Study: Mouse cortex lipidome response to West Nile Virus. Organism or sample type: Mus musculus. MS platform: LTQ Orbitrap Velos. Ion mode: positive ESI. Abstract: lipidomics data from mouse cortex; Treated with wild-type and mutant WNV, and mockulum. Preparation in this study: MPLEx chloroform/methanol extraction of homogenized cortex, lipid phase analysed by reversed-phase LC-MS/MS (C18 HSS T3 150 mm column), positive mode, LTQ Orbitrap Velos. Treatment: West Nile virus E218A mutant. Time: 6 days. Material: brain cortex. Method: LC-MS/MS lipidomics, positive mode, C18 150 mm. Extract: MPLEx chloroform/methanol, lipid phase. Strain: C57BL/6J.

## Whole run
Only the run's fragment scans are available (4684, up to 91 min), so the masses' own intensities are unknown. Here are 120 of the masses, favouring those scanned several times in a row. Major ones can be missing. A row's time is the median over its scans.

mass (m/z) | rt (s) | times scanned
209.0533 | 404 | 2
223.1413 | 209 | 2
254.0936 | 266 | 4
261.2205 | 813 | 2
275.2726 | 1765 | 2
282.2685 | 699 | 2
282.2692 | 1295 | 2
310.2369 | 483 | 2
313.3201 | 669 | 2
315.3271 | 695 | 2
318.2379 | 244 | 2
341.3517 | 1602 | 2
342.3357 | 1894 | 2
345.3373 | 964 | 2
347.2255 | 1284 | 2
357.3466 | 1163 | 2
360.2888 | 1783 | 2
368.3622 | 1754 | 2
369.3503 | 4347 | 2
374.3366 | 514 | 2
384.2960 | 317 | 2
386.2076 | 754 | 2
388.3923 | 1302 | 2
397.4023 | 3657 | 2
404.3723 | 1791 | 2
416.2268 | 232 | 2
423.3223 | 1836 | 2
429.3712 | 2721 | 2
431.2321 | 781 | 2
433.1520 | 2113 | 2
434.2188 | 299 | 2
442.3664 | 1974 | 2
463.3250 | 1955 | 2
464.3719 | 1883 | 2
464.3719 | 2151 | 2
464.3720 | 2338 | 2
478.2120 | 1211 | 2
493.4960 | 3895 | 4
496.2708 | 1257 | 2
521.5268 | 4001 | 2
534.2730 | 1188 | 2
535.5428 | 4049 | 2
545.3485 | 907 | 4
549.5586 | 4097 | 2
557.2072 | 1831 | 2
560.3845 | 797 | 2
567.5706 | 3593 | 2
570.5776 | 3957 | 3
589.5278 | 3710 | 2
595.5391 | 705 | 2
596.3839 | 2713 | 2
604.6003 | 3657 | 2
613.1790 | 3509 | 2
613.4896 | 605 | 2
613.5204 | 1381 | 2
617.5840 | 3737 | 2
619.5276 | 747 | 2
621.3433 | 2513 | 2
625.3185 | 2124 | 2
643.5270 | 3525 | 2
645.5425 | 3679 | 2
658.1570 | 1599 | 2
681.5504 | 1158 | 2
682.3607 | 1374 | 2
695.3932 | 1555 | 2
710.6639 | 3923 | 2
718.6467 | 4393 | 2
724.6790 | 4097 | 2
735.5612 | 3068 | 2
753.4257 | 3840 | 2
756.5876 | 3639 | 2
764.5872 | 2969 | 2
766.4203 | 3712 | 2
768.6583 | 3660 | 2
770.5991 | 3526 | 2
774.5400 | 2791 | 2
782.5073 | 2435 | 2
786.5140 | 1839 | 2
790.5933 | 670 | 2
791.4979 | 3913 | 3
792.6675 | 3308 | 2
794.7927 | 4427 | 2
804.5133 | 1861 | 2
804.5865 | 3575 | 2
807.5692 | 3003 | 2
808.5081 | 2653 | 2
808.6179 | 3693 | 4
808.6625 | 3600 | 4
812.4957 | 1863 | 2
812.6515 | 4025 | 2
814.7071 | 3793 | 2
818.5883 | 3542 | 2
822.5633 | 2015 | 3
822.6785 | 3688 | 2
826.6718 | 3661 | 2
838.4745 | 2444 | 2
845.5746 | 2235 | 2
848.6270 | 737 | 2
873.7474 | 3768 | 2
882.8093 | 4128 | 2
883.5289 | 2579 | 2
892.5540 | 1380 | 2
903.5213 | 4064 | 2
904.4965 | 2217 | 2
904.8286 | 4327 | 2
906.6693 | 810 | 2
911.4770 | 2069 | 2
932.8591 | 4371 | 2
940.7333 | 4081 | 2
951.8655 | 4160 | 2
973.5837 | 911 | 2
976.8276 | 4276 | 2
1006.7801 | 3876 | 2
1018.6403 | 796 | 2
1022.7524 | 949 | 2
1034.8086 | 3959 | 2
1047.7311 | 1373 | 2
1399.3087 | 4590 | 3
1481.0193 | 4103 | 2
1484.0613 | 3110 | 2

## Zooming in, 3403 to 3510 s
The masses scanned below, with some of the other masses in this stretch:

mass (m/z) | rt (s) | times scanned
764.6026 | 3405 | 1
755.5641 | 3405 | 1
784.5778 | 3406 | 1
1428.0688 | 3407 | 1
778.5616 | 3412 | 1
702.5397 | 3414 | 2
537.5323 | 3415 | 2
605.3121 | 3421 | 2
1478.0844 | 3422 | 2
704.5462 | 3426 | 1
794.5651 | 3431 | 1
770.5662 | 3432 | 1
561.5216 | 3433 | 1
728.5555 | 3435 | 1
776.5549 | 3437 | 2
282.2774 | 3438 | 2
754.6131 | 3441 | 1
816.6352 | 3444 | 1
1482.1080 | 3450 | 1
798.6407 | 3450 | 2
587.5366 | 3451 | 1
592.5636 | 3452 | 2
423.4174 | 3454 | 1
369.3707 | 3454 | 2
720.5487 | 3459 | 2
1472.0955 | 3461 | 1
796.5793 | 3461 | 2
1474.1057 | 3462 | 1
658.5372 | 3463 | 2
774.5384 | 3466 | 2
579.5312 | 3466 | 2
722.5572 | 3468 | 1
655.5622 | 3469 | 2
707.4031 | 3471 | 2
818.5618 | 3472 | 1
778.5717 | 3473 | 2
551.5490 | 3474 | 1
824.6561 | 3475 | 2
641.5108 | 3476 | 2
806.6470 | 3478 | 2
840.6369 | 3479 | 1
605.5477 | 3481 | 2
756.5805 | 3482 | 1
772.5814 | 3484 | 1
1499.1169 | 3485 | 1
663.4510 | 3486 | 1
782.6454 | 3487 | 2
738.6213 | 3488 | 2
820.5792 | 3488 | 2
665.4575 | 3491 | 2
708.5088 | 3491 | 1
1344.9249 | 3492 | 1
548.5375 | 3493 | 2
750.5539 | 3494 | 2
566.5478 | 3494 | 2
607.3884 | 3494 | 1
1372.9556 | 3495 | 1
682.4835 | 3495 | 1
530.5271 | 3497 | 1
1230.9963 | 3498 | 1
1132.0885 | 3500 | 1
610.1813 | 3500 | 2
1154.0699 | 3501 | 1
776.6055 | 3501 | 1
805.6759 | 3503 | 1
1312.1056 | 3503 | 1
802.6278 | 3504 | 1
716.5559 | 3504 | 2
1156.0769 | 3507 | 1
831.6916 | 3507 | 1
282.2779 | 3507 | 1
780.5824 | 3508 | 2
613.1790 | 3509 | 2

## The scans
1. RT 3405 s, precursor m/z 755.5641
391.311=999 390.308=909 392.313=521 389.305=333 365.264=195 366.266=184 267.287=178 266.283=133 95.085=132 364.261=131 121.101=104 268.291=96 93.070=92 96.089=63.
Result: Ion formula probably C42H80N2O7P+. Another ion of the same compound would help confirm this. Confidence 0.55.
Annotated peaks:
- 389.305 C25H41O3+
- 364.261 C18H39NO4P+
- 266.283 C18H36N+
- 121.101 C9H13+
- 95.085 C7H11+
- 93.070 C7H9+

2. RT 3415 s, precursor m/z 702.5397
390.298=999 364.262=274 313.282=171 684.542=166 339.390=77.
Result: Ion formula probably C39H77NO7P+.

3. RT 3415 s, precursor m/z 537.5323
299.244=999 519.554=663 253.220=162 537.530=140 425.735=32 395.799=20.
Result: Ion formula C34H69N2O2+; adduct and structure open. This scan alone may not settle the call. Some main peaks are unassigned, so the spectrum may be mixed.

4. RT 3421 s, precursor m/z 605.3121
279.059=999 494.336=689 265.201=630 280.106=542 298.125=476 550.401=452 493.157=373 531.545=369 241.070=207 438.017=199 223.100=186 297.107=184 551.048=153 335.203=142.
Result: Ion formula C33H51O6P2+; adduct and structure open. This scan alone may not settle the call.

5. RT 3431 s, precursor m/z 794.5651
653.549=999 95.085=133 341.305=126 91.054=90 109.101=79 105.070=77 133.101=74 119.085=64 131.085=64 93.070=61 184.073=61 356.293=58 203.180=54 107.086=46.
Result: Ion formula C45H81NO8P+; adduct and structure open. Confidence 1.00.
Annotated peaks:
- 653.549 C43H73O4+ loss of C2H8NO4P
- 356.293 C24H38NO+
- 341.305 C21H41O3+
- 203.180 C15H23+
- 184.073 C5H15NO4P+
- 133.101 C10H13+
- 131.085 C10H11+
- 119.085 C9H11+
- 109.101 C8H13+
- 107.086 C8H11+
- 105.070 C8H9+
- 95.085 C7H11+
- 93.070 C7H9+
- 91.054 C7H7+

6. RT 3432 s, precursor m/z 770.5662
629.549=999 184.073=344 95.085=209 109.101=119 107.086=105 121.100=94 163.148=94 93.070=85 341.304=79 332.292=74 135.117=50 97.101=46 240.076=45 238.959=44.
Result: Ion formula C43H81NO8P+; adduct and structure open. Confidence 1.00.
Annotated peaks:
- 629.549 C41H73O4+ loss of C2H8NO4P
- 341.304 C21H41O3+
- 184.073 C5H15NO4P+
- 163.148 C12H19+
- 135.117 C10H15+
- 121.100 C9H13+
- 109.101 C8H13+
- 107.086 C8H11+
- 97.101 C7H13+
- 95.085 C7H11+
- 93.070 C7H9+

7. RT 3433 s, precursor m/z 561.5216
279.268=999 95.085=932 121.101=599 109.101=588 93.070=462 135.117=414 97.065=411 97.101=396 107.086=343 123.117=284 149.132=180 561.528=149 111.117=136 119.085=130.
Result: Ion formula probably C37H69O3+. Confidence 0.87.
Annotated peaks:
- 561.528 C37H69O3+ (precursor)
- 279.268 C19H35O+
- 149.132 C11H17+
- 135.117 C10H15+
- 123.117 C9H15+
- 121.101 C9H13+
- 119.085 C9H11+
- 111.117 C8H15+
- 109.101 C8H13+
- 107.086 C8H11+
- 97.101 C7H13+
- 97.065 C6H9O+
- 95.085 C7H11+
- 93.070 C7H9+

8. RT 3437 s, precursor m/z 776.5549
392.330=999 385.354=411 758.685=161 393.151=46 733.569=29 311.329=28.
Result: Ion formula C45H79NO7P+; adduct and structure open. This scan alone may not settle the call. Confidence 0.98.

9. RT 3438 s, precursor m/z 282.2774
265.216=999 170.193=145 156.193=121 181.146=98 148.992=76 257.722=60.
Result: Ion formula probably C18H36NO+. This scan alone may not settle the call. Some main peaks are unassigned, so the spectrum may be mixed.

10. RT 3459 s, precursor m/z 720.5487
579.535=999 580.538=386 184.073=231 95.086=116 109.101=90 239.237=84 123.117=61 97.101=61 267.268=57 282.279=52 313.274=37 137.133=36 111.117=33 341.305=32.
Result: Ion formula C39H79NO8P+; adduct and structure open. Confidence 0.99. Likely class: Glycerophospholipids.
Annotated peaks:
- 579.535 C37H71O4+ loss of C2H8NO4P
- 282.279 C18H36NO+
- 267.268 C18H35O+
- 239.237 C16H31O+
- 184.073 C5H15NO4P+
- 123.117 C9H15+
- 109.101 C8H13+
- 97.101 C7H13+
- 95.086 C7H11+

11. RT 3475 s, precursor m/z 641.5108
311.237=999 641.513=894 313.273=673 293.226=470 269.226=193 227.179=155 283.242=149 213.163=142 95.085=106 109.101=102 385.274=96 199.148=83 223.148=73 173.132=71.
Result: Ion formula probably C41H69O5+.
Annotated peaks:
- 641.513 C41H69O5+ (precursor)
- 385.274 C25H37O3+
- 313.273 C19H37O3+
- 311.237 C22H31O+
- 293.226 C22H29+
- 283.242 C21H31+
- 269.226 C20H29+
- 227.179 C17H23+
- 223.148 C17H19+
- 213.163 C16H21+
- 199.148 C15H19+
- 173.132 C13H17+
- 109.101 C8H13+
- 95.085 C7H11+

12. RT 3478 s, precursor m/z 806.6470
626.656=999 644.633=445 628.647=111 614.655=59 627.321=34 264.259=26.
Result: Ion formula C48H88NO8+; adduct and structure open. This scan alone may not settle the call.

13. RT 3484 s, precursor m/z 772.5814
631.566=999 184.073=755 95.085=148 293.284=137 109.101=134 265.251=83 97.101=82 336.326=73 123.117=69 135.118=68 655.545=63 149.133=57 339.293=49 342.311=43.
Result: Ion formula C43H83NO8P+; adduct and structure open. Confidence 1.00. Likely class: Glycerophospholipids.
Annotated peaks:
- 631.566 C41H75O4+ loss of C2H8NO4P
- 336.326 C22H42NO+
- 293.284 C20H37O+
- 265.251 C18H33O+
- 184.073 C5H15NO4P+
- 149.133 C11H17+
- 135.118 C10H15+
- 123.117 C9H15+
- 109.101 C8H13+
- 97.101 C7H13+
- 95.085 C7H11+

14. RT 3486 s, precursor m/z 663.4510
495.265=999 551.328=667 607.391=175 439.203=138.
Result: Likely Tris(2,4-di-tert-butylphenyl)phosphate, CC(C)(C)c1ccc(OP(=O)(Oc2ccc(C(C)(C)C)cc2C(C)(C)C)Oc2ccc(C(C)(C)C)cc2C(C)(C)C)c(C(C)(C)C)c1 (C42H63O4P, [M+H]+). Confidence 0.80. Likely class: Organic phosphoric acids and derivatives.
Chance of each structure for C42H63O4P [M+H]+:
- Tris(2,4-di-tert-butylphenyl)phosphate, CC(C)(C)c1ccc(OP(=O)(Oc2ccc(C(C)(C)C)cc2C(C)(C)C)Oc2ccc(C(C)(C)C)cc2C(C)(C)C)c(C(C)(C)C)c1: 0.80
- tris(3,5-ditert-butylphenyl) phosphate, CC(C)(C)c1cc(OP(=O)(Oc2cc(C(C)(C)C)cc(C(C)(C)C)c2)Oc2cc(C(C)(C)C)cc(C(C)(C)C)c2)cc(C(C)(C)C)c1: 0.04
- other: 0.16
Annotated peaks:
- 607.391 C38H56O4P+ loss of C4H8
- 551.328 C34H48O4P+ loss of C8H16
- 495.265 C30H40O4P+ loss of C12H24
- 439.203 C26H32O4P+

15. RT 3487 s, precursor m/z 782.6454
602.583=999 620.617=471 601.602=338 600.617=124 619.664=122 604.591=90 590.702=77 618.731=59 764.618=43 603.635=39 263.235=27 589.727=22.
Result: Ion formula probably C46H88NO8+. This scan alone may not settle the call.

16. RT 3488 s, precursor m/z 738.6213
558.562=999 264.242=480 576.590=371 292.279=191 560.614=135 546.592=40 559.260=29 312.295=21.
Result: Likely formula C44H85NO8 ([M+H-H2O]+, ion C44H84NO7+). Confidence 0.91. Likely class: Sphingolipids. This scan alone may not settle the call.
Annotated peaks:
- 560.614 C39H78N+ loss of C5H6O7
- 558.562 C38H72NO+ loss of C6H12O6

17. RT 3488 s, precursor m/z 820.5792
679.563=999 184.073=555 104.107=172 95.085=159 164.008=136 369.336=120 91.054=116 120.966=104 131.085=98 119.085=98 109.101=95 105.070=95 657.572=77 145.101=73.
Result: Ion formula C47H83NO8P+; adduct and structure open.

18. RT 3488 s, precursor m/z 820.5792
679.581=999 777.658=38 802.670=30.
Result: Ion formula C47H83NO8P+; adduct and structure open. This scan alone may not settle the call. Confidence 0.96.

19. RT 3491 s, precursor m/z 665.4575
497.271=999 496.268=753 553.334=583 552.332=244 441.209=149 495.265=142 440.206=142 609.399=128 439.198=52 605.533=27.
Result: Ion formula probably C42H64O4P+. What was isolated is the M+2 isotope of that ion.

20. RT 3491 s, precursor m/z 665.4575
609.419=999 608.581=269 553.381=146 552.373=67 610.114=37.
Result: Tentatively Tris(2,4-di-tert-butylphenyl)phosphate, CC(C)(C)c1ccc(OP(=O)(Oc2ccc(C(C)(C)C)cc2C(C)(C)C)Oc2ccc(C(C)(C)C)cc2C(C)(C)C)c(C(C)(C)C)c1 (C42H63O4P, [M+H]+). What was isolated is the M+2 isotope of that ion. Confidence 0.60.

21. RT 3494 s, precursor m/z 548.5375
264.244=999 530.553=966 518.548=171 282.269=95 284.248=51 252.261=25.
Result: Ion formula probably C36H70NO2+. This scan alone may not settle the call. Some main peaks are unassigned, so the spectrum may be mixed.

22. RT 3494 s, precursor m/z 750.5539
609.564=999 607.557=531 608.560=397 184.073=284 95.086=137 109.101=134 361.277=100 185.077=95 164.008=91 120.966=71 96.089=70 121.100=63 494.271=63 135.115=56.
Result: Small ions: 109.101 C8H13+, 95.086 C7H11+.

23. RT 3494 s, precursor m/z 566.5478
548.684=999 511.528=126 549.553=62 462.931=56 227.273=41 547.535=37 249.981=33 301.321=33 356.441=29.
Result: Ion formula C36H72NO3+; adduct and structure open. This scan alone may not settle the call.

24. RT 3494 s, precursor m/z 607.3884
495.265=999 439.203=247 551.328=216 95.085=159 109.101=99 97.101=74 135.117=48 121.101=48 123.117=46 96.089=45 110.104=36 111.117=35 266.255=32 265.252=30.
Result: Likely formula C38H55O4P ([M+H]+, ion C38H56O4P+). Confidence 0.81.
Chance of each structure for C38H55O4P [M+H]+:
- CC(C)(C)c1ccc(OP(=O)(Oc2ccc(C(C)(C)C)cc2C(C)(C)C)Oc2ccc(C(C)(C)C)cc2C(C)(C)C)cc1 (in silico): 0.15
- (2-tert-butylphenyl) bis(2,4-ditert-butylphenyl) phosphate, CC(C)(C)c1ccc(OP(=O)(Oc2ccccc2C(C)(C)C)Oc2ccc(C(C)(C)C)cc2C(C)(C)C)c(C(C)(C)C)c1: 0.06
- other: 0.79
Annotated peaks:
- 551.328 C34H48O4P+ loss of C4H8
- 495.265 C30H40O4P+ loss of C8H16
- 439.203 C26H32O4P+ loss of C12H24
- 135.117 C10H15+
- 123.117 C9H15+
- 121.101 C9H13+
- 109.101 C8H13+
- 97.101 C7H13+
- 95.085 C7H11+

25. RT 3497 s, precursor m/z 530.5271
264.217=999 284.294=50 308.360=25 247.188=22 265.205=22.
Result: Ion formula probably C36H68NO+. Another ion of the same compound would help confirm this. Some main peaks are unassigned, so the spectrum may be mixed.

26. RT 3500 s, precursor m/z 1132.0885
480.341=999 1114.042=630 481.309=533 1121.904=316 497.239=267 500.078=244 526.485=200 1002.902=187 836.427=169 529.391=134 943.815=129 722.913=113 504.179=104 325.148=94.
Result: Ion formula C72H143N2O6+; adduct and structure open. Another ion of the same compound would help confirm this.

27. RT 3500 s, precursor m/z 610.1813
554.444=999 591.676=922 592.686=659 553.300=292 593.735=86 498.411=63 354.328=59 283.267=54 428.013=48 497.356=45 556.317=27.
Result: Likely siloxane background ion. This scan alone may not settle the call. Confidence 0.93.

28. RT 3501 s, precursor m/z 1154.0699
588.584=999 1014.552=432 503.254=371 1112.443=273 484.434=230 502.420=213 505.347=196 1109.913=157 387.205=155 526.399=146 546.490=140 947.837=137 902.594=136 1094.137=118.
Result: Ion formula C72H142N2NaO6+; adduct and structure open. Another ion of the same compound would help confirm this. Some main peaks are unassigned, so the spectrum may be mixed.

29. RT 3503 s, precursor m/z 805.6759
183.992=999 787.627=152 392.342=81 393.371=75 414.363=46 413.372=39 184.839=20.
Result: Ion formula probably C45H94N2O7P+. This scan alone may not settle the call. Confidence 0.73.
Annotated peaks:
- 393.371 C26H49O2+
- 183.992 C7H5O4P+•

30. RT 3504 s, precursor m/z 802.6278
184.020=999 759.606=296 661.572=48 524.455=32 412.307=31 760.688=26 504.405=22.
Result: Ion formula probably C45H89NO8P+. This scan alone may not settle the call.

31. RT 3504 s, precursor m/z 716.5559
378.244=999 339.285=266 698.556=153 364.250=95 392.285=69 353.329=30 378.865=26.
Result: Ion formula C40H79NO7P+; adduct and structure open. This scan alone may not settle the call.

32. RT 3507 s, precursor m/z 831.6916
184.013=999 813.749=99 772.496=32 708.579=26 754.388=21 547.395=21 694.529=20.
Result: Tentatively the lipid SM 42:1;O3 (C47H95N2O7P, [M+H]+). This scan alone may not settle the call. Confidence 0.67.

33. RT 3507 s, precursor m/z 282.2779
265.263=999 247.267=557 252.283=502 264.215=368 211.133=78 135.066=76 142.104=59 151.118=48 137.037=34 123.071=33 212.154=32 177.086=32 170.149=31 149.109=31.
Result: Ion formula probably C18H36NO+. Some main peaks are unassigned, so the spectrum may be mixed.

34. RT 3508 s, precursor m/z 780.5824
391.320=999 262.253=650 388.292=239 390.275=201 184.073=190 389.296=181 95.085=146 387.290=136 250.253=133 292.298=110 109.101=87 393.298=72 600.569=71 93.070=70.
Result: Small ions: 109.101 C8H13+, 95.085 C7H11+, 93.070 C7H9+.

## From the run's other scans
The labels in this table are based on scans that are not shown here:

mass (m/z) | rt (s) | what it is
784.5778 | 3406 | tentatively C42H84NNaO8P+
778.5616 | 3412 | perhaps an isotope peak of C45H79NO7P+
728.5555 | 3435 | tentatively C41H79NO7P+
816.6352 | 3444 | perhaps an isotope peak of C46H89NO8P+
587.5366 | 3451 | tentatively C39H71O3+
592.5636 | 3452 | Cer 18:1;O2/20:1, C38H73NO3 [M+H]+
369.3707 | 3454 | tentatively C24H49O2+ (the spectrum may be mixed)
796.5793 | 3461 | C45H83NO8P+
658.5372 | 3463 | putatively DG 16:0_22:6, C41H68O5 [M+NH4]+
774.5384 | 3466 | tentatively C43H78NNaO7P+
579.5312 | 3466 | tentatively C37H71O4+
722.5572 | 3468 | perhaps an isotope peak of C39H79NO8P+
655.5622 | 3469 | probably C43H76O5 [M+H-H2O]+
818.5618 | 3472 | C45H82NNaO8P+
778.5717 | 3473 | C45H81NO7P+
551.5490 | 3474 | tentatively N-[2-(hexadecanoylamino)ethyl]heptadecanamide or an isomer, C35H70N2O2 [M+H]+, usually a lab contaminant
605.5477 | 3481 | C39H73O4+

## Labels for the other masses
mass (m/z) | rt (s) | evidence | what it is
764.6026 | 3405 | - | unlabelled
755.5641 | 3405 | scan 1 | tentatively C42H80N2O7P+
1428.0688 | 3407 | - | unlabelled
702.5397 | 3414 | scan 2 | tentatively C39H77NO7P+
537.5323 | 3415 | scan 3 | probably C34H69N2O2+ (the spectrum may be mixed)
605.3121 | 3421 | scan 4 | probably C33H51O6P2+
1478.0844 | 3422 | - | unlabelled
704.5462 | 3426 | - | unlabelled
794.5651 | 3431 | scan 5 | C45H81NO8P+
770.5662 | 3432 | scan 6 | C43H81NO8P+
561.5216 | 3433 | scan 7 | tentatively C37H69O3+
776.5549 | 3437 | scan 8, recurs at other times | probably C45H79NO7P+ (perhaps background, or a peak's tail)
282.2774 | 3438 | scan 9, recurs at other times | tentatively C18H36NO+ (the spectrum may be mixed) (perhaps background, or a peak's tail)
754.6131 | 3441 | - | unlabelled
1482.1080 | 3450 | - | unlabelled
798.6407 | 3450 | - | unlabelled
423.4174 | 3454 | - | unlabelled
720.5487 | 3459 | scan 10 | C39H79NO8P+
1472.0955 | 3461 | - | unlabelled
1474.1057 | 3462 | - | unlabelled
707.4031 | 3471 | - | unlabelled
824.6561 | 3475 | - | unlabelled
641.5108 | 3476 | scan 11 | tentatively C41H69O5+
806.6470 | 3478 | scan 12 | probably C48H88NO8+
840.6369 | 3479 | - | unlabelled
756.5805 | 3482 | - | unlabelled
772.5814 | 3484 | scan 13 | C43H83NO8P+
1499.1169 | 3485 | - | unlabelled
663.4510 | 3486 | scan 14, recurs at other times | likely Tris(2,4-di-tert-butylphenyl)phosphate, C42H63O4P [M+H]+, usually a lab contaminant (perhaps background, or a peak's tail)
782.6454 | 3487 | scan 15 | tentatively C46H88NO8+
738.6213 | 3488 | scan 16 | probably C44H85NO8 [M+H-H2O]+
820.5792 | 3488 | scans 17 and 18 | probably C47H83NO8P+
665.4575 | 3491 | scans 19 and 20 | perhaps an isotope peak of C42H64O4P+
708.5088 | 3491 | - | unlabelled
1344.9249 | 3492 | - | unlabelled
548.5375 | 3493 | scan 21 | tentatively C36H70NO2+ (the spectrum may be mixed)
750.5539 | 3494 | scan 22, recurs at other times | unlabelled (perhaps background, or a peak's tail)
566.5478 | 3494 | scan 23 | probably C36H72NO3+
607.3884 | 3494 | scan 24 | probably C38H55O4P [M+H]+
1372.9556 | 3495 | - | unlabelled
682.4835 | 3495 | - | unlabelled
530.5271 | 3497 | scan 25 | tentatively C36H68NO+ (the spectrum may be mixed)
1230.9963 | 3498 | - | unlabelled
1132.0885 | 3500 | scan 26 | probably C72H143N2O6+
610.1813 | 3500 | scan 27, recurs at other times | probably a siloxane background ion (perhaps background, or a peak's tail)
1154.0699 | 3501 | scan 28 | probably C72H142N2NaO6+ (the spectrum may be mixed)
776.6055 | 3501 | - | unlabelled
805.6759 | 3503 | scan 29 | tentatively C45H94N2O7P+
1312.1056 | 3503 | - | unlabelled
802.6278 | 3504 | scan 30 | tentatively C45H89NO8P+
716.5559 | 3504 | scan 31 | probably C40H79NO7P+
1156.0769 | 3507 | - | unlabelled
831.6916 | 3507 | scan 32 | tentatively SM 42:1;O3, C47H95N2O7P [M+H]+
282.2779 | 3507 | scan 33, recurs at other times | tentatively C18H36NO+ (the spectrum may be mixed) (perhaps background, or a peak's tail)
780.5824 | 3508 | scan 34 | unlabelled
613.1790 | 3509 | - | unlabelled